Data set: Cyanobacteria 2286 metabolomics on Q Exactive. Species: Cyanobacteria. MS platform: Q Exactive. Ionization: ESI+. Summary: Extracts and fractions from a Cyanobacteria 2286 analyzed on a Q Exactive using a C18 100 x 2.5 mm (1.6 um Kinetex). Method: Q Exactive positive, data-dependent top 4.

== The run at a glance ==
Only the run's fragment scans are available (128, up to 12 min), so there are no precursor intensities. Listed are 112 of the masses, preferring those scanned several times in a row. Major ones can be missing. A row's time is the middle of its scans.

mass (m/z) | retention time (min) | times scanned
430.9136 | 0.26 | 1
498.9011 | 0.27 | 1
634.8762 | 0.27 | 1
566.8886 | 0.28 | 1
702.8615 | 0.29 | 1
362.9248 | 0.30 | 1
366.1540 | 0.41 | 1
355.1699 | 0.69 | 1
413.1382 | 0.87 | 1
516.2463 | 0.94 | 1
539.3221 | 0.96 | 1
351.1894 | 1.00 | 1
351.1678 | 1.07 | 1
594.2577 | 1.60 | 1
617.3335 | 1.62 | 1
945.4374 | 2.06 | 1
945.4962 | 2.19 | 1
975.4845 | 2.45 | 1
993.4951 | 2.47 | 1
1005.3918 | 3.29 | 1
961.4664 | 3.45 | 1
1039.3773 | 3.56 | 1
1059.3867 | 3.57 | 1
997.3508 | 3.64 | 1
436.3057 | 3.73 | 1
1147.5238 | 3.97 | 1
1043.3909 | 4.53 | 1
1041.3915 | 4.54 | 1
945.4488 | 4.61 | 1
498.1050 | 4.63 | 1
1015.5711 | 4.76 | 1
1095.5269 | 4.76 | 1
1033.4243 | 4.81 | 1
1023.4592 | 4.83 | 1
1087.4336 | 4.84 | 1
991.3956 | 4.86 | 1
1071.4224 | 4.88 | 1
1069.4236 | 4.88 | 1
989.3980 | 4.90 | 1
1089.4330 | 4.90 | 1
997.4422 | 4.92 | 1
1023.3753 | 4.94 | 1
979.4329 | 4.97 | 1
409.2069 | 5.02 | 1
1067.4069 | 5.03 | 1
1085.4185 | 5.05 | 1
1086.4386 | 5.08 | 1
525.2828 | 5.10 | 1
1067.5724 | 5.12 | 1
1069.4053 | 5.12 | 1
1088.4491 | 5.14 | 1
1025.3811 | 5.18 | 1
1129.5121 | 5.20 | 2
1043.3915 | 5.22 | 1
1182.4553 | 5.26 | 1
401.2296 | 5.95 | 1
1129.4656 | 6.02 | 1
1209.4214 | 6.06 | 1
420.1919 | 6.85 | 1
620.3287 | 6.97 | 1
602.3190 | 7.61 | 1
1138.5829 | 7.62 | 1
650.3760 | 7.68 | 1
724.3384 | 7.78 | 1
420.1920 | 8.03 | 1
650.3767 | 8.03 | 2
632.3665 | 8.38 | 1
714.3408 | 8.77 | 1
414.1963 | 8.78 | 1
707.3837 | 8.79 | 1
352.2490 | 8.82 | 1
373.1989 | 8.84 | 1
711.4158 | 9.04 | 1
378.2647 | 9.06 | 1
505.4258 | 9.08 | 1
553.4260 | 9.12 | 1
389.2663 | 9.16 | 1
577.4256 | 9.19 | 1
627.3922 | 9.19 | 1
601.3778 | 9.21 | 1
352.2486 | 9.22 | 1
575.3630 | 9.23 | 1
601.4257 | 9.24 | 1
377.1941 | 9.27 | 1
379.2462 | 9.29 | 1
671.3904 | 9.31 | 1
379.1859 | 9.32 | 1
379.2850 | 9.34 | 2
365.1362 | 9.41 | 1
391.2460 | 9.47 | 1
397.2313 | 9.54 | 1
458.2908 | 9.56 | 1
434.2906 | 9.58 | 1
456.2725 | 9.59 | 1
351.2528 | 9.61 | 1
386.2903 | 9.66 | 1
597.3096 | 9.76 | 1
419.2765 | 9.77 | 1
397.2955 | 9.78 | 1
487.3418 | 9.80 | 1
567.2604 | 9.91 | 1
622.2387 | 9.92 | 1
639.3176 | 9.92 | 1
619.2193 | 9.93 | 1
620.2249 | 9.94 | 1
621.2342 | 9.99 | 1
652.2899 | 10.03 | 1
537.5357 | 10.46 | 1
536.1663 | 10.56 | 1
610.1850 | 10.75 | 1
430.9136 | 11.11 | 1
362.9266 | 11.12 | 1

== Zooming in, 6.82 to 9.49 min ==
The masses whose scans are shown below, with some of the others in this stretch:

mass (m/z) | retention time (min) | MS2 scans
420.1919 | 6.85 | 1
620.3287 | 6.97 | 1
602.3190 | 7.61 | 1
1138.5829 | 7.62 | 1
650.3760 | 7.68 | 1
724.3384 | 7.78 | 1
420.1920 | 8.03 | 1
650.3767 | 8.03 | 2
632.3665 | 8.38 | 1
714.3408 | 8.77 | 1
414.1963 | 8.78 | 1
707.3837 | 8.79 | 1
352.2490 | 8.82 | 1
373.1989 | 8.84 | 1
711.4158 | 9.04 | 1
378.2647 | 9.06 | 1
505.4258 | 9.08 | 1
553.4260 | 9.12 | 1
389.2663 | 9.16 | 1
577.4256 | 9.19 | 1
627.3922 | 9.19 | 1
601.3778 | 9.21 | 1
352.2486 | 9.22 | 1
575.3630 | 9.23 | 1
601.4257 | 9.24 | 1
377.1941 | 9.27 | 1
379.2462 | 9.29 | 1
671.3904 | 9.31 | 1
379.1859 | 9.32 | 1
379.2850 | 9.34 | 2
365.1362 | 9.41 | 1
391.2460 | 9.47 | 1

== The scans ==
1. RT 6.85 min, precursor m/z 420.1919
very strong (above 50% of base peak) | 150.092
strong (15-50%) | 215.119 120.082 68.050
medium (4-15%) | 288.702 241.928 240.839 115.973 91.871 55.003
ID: Peaks explained: 215.119 C13H15N2O+, 150.092 C9H12NO+. Ion formula probably C24H26N3O4+. (p = 0.70).
Ranked candidates for C24H25N3O4 [M+H]+:
CN1C(=O)C(Cc2ccccc2)NC(=O)C2CC=CN2C(=O)C1Cc1ccc(O)cc1 (in silico) (0.16)
something else (0.84)

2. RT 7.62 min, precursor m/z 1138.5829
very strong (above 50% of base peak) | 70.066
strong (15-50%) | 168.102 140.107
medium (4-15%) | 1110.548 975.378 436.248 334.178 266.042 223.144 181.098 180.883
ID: Fragment formulas: 1110.548 C57H76N9O14+, 223.144 C12H19N2O2+, 181.098 C9H13N2O2+, 168.102 C9H14NO2+, 140.107 C8H14NO+, 70.066 C4H8N+. Ion formula probably C59H80N9O14+. (p = 0.53)

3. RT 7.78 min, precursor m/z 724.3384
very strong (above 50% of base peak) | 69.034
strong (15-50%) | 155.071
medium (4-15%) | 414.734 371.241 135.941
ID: Peaks explained: 371.241 C20H35O6+, 155.071 C8H11O3+, 69.034 C4H5O+. Ion formula probably C32H54NO17+. (p = 0.54).
Ranked candidates for C32H50O17 [M+NH4]+:
Cc1cc2c(c(O)c1OC1OC(COC3OCC(O)C(O)C3O)C(O)C(O)C1O)C(C)C(OC1OC(CO)C(O)C(O)C1O)CC2C(C)C (0.14)
something else (0.86)

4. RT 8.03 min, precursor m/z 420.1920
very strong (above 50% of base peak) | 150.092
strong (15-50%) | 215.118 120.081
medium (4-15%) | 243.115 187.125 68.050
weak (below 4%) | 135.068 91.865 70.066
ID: Fragments: 215.118 C13H15N2O+, 150.092 C9H12NO+, 120.081 C8H10N+, 68.050 C4H6N+. Likely formula C24H25N3O4 ([M+H]+, ion C24H26N3O4+). (p = 0.70).
Ranked candidates for C24H25N3O4 [M+H]+:
CN1C(=O)C(Cc2ccccc2)NC(=O)C2CC=CN2C(=O)C1Cc1ccc(O)cc1 (in silico) (0.16)
something else (0.84)

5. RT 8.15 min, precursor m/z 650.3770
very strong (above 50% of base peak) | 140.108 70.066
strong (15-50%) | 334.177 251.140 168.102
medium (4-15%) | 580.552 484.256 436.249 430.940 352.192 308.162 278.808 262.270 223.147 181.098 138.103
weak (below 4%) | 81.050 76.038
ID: By mass alone: 140.108 C8H14NO+, 70.066 C4H8N+. Possible markers: 70.066 (proline immonium). No confident formula. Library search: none.

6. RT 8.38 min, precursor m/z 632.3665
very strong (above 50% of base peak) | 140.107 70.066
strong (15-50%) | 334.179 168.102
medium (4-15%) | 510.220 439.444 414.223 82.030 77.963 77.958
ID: By mass alone: 70.066 C4H8N+. Possible markers: 70.066 (proline immonium). Formula candidates: C31H54NO12+, score 0.25. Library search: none.

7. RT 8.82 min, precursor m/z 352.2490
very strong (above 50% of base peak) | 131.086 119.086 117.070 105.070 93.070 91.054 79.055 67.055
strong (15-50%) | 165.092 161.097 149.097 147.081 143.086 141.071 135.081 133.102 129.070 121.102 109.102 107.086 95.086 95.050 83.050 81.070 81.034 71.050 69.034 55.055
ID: Fragments: 117.070 C9H9+, 105.070 C8H9+, 93.070 C7H9+, 91.054 C7H7+, 79.055 C6H7+, 67.055 C5H7+. Likely formula C20H30O4 ([M+NH4]+, ion C20H34NO4+). (p = 0.96)

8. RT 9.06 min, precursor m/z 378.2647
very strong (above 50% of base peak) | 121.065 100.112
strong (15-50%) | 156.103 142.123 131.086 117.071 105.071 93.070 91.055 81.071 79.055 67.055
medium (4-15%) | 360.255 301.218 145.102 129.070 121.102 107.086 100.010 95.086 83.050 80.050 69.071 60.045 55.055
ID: Assigned product ions: 121.065 C8H9O+, 117.071 C9H9+, 100.112 C6H14N+, 79.055 C6H7+. Ion formula C22H36NO4+; adduct and structure open. (p = 0.99)

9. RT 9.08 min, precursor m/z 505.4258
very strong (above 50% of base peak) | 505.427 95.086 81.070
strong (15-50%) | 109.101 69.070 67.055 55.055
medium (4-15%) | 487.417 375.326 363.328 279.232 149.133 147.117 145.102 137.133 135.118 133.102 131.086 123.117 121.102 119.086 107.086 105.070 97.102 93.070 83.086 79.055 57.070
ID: Fragments: 95.086 C7H11+, 81.070 C6H9+, 67.055 C5H7+. Ion formula C32H57O4+; adduct and structure open. (p = 0.99)

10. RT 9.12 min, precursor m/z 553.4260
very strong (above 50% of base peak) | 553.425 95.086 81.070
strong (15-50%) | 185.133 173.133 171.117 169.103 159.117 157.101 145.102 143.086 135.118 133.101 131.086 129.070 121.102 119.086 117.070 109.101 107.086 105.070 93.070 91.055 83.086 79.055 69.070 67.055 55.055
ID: Assigned product ions: 95.086 C7H11+, 81.070 C6H9+. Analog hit: Panaxatriol | CC1(C)CCCC(C)(C2CCC3(C)C2C(O)CC2C4(C)CCC(O)C(C)(C)C4C(O)CC23C)O1 | [M+H]+ | delta +76.0313 | +C6H4. So [M+H]+ of C36H56O4. Treat the relationship as a lead only.

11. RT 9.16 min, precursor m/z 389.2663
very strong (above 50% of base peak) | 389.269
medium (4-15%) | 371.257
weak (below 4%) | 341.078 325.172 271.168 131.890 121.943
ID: Mass differences fit H2O to 371.257. Peaks explained: 371.257 C22H36NaO3+, 271.168 C16H24NaO2+. Ion formula probably C22H38NaO4+. (p = 0.74)

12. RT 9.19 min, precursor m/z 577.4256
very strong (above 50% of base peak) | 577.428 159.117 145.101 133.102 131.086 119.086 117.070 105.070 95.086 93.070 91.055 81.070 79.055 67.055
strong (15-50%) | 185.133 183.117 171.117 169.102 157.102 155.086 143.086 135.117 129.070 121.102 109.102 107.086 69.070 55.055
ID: Assigned product ions: 95.086 C7H11+, 81.070 C6H9+. Ion formula probably C38H57O4+.

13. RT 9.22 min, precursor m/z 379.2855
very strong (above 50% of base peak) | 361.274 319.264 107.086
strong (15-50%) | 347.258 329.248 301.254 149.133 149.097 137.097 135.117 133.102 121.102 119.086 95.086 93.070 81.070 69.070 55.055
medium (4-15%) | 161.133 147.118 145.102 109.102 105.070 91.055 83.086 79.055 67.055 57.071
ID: Fragment formulas: 361.274 C23H37O3+, 319.264 C21H35O2+, 107.086 C8H11+. Ion formula C23H39O4+; adduct and structure open. (p = 0.99)

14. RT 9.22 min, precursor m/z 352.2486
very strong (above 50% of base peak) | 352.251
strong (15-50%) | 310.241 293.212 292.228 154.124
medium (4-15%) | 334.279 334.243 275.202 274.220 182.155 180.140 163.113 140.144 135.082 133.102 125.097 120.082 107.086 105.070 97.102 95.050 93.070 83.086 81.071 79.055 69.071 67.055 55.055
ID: Assigned ions: 293.212 C18H29O3+, 292.228 C18H30NO2+. Ion formula C20H34NO4+; adduct and structure open. (p = 0.99)

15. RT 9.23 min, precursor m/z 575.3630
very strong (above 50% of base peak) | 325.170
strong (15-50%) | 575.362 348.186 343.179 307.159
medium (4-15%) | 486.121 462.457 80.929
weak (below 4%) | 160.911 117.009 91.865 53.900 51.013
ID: Formula candidates: C39H47N2O2+, score 0.09. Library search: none.

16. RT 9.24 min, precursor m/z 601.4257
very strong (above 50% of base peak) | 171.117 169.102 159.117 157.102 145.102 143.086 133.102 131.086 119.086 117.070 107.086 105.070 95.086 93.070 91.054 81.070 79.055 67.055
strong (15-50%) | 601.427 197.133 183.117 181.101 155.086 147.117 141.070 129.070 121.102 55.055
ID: Assigned ions: 93.070 C7H9+, 81.070 C6H9+, 67.055 C5H7+. Ion formula C40H57O4+; adduct and structure open. (p = 0.99) Likely class: Prenol lipids.

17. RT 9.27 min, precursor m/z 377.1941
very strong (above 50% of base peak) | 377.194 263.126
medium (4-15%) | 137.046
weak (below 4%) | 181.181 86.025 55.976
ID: Ion formula probably C19H30NaO6+. (p = 0.52)

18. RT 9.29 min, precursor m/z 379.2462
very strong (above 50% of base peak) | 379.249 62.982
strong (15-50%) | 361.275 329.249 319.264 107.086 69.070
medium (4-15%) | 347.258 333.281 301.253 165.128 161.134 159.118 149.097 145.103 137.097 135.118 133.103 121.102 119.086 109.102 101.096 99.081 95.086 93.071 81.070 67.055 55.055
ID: Assigned product ions: 301.253 C21H33O+, 107.086 C8H11+, 69.070 C5H9+. Ion formula probably C22H35O5+.

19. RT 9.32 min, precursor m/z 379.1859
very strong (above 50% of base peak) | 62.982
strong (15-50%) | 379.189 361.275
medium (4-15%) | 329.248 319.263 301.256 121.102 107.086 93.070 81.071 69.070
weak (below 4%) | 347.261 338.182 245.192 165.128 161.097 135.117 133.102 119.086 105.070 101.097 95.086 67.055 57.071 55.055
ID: By mass alone: 107.086 C8H11+, 69.070 C5H9+. No confident formula. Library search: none.

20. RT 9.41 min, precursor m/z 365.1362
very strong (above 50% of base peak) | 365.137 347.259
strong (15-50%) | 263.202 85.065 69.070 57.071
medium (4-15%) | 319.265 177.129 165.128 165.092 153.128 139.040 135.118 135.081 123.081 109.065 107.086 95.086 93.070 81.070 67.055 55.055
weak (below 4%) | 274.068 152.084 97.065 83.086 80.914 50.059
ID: By mass alone: 135.118 C10H15+, 135.081 C9H11O+, 85.065 C5H9O+, 69.070 C5H9+, 57.071 C4H9+. No confident formula. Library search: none.

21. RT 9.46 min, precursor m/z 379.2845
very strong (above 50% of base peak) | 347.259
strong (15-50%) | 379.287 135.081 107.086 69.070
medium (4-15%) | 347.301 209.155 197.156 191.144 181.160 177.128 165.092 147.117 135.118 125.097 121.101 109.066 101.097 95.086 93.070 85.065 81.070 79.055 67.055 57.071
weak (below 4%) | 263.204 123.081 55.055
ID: Mass differences fit CH4O to 347.259. Fragment formulas: 347.259 C22H35O3+, 135.081 C9H11O+, 107.086 C8H11+, 69.070 C5H9+. Likely formula C23H38O4 ([M+H]+, ion C23H39O4+). (p = 0.81)

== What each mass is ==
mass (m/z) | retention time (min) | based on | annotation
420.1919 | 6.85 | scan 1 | tentatively C24H26N3O4+
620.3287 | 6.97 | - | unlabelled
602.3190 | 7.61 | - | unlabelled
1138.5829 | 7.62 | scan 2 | tentatively C59H80N9O14+
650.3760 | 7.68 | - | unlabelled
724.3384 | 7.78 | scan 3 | tentatively C32H54NO17+
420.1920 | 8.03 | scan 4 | probably C24H25N3O4 [M+H]+
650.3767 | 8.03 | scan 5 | unlabelled
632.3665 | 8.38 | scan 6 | unlabelled
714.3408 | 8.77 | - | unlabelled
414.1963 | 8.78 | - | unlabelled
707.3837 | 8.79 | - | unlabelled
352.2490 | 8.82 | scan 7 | probably C20H30O4 [M+NH4]+
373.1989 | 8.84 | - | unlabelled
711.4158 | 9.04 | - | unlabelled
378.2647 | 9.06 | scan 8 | C22H36NO4+
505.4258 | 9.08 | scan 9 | C32H57O4+
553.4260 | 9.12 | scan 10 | probably C36H56O4 [M+H]+
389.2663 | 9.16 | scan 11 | tentatively C22H38NaO4+
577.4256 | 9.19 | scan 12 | tentatively C38H57O4+
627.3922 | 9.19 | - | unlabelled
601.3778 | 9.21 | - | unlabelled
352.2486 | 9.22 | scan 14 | C20H34NO4+
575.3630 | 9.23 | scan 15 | unlabelled
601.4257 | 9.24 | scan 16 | C40H57O4+
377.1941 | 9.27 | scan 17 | tentatively C19H30NaO6+
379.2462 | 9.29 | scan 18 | tentatively C22H35O5+
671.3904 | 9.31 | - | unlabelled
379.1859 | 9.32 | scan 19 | unlabelled
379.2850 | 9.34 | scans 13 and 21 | probably C23H38O4 [M+H]+
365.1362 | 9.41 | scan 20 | unlabelled
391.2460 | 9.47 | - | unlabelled